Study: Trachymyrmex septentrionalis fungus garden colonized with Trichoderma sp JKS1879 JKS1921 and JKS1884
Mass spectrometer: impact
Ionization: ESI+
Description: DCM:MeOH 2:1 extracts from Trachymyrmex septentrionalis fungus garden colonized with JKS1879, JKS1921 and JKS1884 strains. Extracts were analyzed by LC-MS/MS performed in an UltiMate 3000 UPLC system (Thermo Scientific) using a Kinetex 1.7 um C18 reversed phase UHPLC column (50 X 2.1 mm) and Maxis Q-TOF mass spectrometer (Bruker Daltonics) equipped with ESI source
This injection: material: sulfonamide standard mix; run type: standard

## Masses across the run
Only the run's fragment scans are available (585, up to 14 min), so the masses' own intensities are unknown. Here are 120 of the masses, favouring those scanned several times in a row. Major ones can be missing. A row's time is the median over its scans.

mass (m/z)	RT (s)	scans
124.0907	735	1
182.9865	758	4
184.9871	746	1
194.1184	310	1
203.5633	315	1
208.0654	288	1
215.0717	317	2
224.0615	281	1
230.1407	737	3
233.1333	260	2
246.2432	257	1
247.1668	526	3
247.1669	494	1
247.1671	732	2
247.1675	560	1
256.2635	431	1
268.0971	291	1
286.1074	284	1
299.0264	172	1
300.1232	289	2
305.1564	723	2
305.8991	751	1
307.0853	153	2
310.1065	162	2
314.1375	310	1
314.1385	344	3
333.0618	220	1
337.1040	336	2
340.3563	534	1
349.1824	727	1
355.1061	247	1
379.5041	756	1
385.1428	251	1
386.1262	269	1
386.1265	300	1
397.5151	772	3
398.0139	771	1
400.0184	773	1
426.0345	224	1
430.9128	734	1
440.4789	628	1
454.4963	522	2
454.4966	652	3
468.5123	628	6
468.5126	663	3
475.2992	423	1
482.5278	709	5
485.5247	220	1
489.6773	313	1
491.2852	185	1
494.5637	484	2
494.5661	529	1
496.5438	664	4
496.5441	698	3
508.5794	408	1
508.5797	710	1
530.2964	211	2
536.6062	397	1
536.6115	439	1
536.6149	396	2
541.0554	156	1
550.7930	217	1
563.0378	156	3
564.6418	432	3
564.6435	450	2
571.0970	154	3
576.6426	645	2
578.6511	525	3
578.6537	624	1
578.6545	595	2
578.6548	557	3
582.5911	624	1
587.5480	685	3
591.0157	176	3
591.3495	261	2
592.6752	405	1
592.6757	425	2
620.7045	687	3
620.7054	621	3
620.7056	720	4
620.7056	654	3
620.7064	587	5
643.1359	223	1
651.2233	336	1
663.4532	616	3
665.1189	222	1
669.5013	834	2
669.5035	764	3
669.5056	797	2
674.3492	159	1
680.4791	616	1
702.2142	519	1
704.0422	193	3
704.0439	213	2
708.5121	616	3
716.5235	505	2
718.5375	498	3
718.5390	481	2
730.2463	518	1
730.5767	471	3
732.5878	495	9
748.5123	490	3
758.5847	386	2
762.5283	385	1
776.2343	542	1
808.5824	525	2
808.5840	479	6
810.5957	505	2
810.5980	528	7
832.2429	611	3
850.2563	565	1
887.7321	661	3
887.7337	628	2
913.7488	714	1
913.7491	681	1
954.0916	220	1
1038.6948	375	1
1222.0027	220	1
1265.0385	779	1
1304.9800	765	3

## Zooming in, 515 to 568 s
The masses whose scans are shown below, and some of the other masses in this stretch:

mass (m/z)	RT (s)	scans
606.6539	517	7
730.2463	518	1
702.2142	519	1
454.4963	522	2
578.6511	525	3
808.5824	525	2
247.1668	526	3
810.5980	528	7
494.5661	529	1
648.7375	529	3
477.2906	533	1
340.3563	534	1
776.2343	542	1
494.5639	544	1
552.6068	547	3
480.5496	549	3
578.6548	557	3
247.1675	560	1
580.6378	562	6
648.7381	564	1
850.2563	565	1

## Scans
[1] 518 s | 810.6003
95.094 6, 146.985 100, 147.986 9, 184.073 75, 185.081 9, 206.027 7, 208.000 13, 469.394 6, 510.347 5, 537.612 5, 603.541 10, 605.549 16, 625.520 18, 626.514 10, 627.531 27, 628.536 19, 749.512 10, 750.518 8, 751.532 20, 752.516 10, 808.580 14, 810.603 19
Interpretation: [M+H]+ of PC 38:4, C46H84NO8P. Confidence 0.91.
Fragment ions: 810.603 = C46H85NO8P+ precursor | 751.532 = C43H76O8P+ (C3H9N lost) | 628.536 = C40H70NO4+ | 603.541 = C39H71O4+ | 469.394 = C28H53O5+ | 185.081 = C9H13O4+ | 184.073 = C5H15NO4P+ | 146.985 = C4H4O4P+

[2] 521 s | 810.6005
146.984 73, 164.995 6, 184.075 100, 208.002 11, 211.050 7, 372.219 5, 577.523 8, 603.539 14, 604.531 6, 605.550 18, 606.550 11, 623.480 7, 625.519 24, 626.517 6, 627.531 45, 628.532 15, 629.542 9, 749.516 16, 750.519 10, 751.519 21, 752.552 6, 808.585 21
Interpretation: Probably PC 38:4, C46H84NO8P, as [M+H]+. Confidence 0.75.
Fragment ions: 606.550 = C38H72NO4+ | 604.531 = C38H70NO4+ | 603.539 = C39H71O4+ | 577.523 = C37H69O4+ | 164.995 = C4H6O5P+ | 146.984 = C4H4O4P+

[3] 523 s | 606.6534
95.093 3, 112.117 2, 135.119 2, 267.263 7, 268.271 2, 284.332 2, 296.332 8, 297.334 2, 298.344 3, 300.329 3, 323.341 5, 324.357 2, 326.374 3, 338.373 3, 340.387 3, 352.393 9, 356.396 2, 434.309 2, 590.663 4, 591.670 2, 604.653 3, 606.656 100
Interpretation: Tentative composition C41H84NO+. This scan alone may not settle the call.

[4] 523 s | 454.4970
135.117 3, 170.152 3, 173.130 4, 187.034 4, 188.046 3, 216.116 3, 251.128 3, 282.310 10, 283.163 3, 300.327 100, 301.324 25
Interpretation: Tentative composition C30H64NO+. Confidence 0.81.
Fragment ions: 300.327 = C19H42NO+

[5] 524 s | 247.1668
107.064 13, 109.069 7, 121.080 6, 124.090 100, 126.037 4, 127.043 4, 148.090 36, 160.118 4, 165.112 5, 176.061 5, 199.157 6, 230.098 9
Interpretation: Tentative composition C12H19N6+. This spectrum alone may not be enough to confirm it. Some main peaks are unassigned, so the spectrum may be mixed.

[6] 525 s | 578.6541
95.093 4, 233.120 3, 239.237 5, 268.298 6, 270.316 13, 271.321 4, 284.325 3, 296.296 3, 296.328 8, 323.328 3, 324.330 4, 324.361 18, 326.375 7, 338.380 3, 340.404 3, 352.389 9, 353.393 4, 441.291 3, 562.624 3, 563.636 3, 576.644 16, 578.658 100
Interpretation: Tentative composition C40H84N+. This scan alone may not settle the call.

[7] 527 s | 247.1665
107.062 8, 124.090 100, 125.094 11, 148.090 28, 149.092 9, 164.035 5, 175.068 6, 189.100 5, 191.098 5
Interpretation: Formula candidates: C11H23N2O4+ 0.08. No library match.

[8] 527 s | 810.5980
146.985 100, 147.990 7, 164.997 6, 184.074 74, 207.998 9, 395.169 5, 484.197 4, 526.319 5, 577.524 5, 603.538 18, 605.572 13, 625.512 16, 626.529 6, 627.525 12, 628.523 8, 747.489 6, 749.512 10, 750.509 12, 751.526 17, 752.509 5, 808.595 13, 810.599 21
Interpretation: Probably PC 38:4, C46H84NO8P, as [M+H]+. Confidence 0.78.
Fragment ions: 751.526 = C43H76O8P+ (C3H9N lost) | 605.572 = C43H73O+ | 603.538 = C39H71O4+ | 577.524 = C37H69O4+ | 184.074 = C5H15NO4P+ | 146.985 = C4H4O4P+

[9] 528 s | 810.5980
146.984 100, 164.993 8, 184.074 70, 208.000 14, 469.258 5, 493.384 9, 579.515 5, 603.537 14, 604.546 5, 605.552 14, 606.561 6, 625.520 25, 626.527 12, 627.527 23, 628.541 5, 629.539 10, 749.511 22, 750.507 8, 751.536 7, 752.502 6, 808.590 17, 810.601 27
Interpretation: Tentative composition C46H85NO8P+. Confidence 0.78.
Fragment ions: 810.601 = C46H85NO8P+ precursor | 751.536 = C43H76O8P+ (C3H9N lost) | 626.527 = C37H73NO4P+ | 605.552 = C39H73O4+ | 604.546 = C35H75NO4P+ | 603.537 = C39H71O4+ | 493.384 = C30H54O3P+ | 208.000 = C5H7NO6P+ | 184.074 = C5H15NO4P+

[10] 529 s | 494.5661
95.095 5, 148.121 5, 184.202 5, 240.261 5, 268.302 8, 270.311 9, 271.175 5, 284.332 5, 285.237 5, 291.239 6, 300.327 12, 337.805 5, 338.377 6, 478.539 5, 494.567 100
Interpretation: Tentative composition C34H72N+. This scan alone may not settle the call.

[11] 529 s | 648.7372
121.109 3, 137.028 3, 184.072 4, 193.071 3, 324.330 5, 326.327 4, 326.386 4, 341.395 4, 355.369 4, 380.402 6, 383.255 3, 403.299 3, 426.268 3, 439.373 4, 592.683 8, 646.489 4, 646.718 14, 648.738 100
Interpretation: Tentative composition C45H94N+. This scan alone may not settle the call.

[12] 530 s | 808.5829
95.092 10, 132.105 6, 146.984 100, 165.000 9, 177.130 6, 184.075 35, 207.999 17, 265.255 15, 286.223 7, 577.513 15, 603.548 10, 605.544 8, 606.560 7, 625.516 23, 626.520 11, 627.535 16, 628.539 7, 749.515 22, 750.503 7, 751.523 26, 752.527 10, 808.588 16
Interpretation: Probably PC 38:5, C46H82NO8P, as [M+H]+. Confidence 0.74.
Fragment ions: 808.588 = C46H83NO8P+ precursor | 751.523 = C42H74NO8P+• | 749.515 = C43H74O8P+ (C3H9N lost) | 603.548 = C36H76O4P+ | 265.255 = C18H33O+ | 184.075 = C5H15NO4P+ | 177.130 = C12H17O+ | 146.984 = C4H4O4P+

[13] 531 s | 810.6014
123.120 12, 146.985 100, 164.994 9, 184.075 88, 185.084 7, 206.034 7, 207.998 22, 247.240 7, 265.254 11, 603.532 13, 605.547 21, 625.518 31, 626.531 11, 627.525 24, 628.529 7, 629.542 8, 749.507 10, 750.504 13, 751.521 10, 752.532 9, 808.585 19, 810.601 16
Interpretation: Ion C46H85NO8P+, likely [M+H]+ of C46H84NO8P; structure open. Confidence 0.81.
Fragment ions: 810.601 = C46H85NO8P+ precursor | 752.532 = C42H75NO8P+ (C4H10 lost) | 265.254 = C18H33O+ | 184.075 = C5H15NO4P+ | 146.985 = C4H4O4P+

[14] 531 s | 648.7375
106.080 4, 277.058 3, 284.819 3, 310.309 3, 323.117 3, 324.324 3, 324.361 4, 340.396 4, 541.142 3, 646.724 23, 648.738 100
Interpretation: Tentative composition C45H94N+.

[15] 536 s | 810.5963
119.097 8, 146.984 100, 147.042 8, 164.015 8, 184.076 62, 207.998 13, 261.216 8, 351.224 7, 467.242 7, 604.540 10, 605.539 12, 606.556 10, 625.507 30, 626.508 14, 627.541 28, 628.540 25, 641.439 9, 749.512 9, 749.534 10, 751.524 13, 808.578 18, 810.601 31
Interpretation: Ion C46H85NO8P+, likely [M+H]+ of C46H84NO8P; structure open. Confidence 0.71.
Fragment ions: 810.601 = C46H85NO8P+ precursor | 184.076 = C12H10NO+ | 146.984 = C4H4O4P+

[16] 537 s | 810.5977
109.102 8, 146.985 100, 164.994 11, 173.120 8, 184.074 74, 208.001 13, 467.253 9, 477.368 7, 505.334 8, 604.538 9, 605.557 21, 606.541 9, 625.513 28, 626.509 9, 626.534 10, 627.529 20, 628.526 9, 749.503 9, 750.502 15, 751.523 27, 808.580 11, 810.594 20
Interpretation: Probably PC 38:4, C46H84NO8P, as [M+H]+. Confidence 0.75.
Fragment ions: 625.513 = C40H67NO4+• | 505.334 = C26H50O7P+ | 208.001 = C5H7NO6P+ | 184.074 = C5H15NO4P+ | 146.985 = C4H4O4P+ | 109.102 = C8H13+

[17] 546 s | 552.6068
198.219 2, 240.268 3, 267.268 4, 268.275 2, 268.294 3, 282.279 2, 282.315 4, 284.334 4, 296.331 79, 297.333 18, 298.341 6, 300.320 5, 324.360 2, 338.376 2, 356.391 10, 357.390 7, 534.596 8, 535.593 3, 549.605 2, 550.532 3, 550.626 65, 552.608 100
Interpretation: Tentative composition C37H78NO+. Confidence 0.72.
Fragment ions: 552.608 = C37H78NO+ precursor | 534.596 = C37H76N+ (H2O lost) | 356.391 = C23H50NO+ | 296.331 = C20H42N+ | 284.334 = C19H42N+ | 282.315 = C19H40N+ | 267.268 = C18H35O+

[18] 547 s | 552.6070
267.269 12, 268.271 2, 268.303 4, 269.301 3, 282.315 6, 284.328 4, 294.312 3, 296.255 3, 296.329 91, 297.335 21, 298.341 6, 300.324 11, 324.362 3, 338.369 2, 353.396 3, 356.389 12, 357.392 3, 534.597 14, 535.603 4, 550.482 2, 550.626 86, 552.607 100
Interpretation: Tentative composition C37H78NO+.

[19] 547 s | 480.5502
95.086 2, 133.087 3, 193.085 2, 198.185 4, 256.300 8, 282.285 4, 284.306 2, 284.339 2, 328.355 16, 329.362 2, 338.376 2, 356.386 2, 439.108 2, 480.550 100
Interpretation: Tentative composition C33H70N+. This scan alone may not settle the call.

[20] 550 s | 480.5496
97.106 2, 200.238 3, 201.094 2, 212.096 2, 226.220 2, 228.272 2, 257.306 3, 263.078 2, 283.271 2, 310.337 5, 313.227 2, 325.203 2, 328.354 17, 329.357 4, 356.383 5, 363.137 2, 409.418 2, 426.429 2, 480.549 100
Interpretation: Tentative composition C33H70N+. This scan alone may not settle the call.

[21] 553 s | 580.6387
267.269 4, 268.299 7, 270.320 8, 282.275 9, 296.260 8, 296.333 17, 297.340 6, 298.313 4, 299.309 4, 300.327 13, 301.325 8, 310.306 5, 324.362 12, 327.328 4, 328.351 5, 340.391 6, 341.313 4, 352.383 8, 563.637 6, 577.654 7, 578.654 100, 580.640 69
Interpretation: Tentative composition C39H82NO+. This scan alone may not settle the call.

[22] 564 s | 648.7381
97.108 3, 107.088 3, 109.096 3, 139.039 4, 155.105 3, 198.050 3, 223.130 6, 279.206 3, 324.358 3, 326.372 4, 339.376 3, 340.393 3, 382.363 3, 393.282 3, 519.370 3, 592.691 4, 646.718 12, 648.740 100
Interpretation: Tentative composition C45H94N+. This scan alone may not settle the call.

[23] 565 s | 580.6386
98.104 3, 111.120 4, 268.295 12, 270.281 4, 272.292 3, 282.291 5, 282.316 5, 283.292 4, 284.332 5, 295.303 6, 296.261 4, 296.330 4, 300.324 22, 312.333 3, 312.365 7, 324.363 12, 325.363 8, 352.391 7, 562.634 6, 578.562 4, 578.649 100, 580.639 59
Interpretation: Tentative composition C39H82NO+. This scan alone may not settle the call.

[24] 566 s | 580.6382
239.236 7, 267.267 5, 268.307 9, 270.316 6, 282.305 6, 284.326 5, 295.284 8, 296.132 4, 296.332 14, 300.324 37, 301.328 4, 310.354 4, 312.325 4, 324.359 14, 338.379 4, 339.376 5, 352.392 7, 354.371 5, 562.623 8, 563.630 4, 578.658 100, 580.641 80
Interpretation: Tentative composition C39H82NO+. This scan alone may not settle the call.

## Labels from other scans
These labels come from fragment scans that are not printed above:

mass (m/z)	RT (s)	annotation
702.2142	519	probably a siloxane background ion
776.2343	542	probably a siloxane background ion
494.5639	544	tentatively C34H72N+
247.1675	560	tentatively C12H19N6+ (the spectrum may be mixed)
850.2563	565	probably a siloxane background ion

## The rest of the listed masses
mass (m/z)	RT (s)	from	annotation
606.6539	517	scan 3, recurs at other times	tentatively C41H84NO+ (perhaps background, or a peak's tail)
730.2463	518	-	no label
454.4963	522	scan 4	tentatively C30H64NO+
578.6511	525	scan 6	tentatively C40H84N+
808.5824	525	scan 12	likely PC 38:5, C46H82NO8P [M+H]+
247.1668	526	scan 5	tentatively C12H19N6+ (the spectrum may be mixed)
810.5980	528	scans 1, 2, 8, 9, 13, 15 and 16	PC 38:4, C46H84NO8P [M+H]+
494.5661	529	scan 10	tentatively C34H72N+
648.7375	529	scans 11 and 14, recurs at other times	tentatively C45H94N+ (perhaps background, or a peak's tail)
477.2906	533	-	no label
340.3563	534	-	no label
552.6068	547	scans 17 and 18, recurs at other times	tentatively C37H78NO+ (perhaps background, or a peak's tail)
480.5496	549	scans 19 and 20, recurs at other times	tentatively C33H70N+ (perhaps background, or a peak's tail)
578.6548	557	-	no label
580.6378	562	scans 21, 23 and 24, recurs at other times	tentatively C39H82NO+ (perhaps background, or a peak's tail)
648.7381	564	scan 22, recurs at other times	tentatively C45H94N+ (perhaps background, or a peak's tail)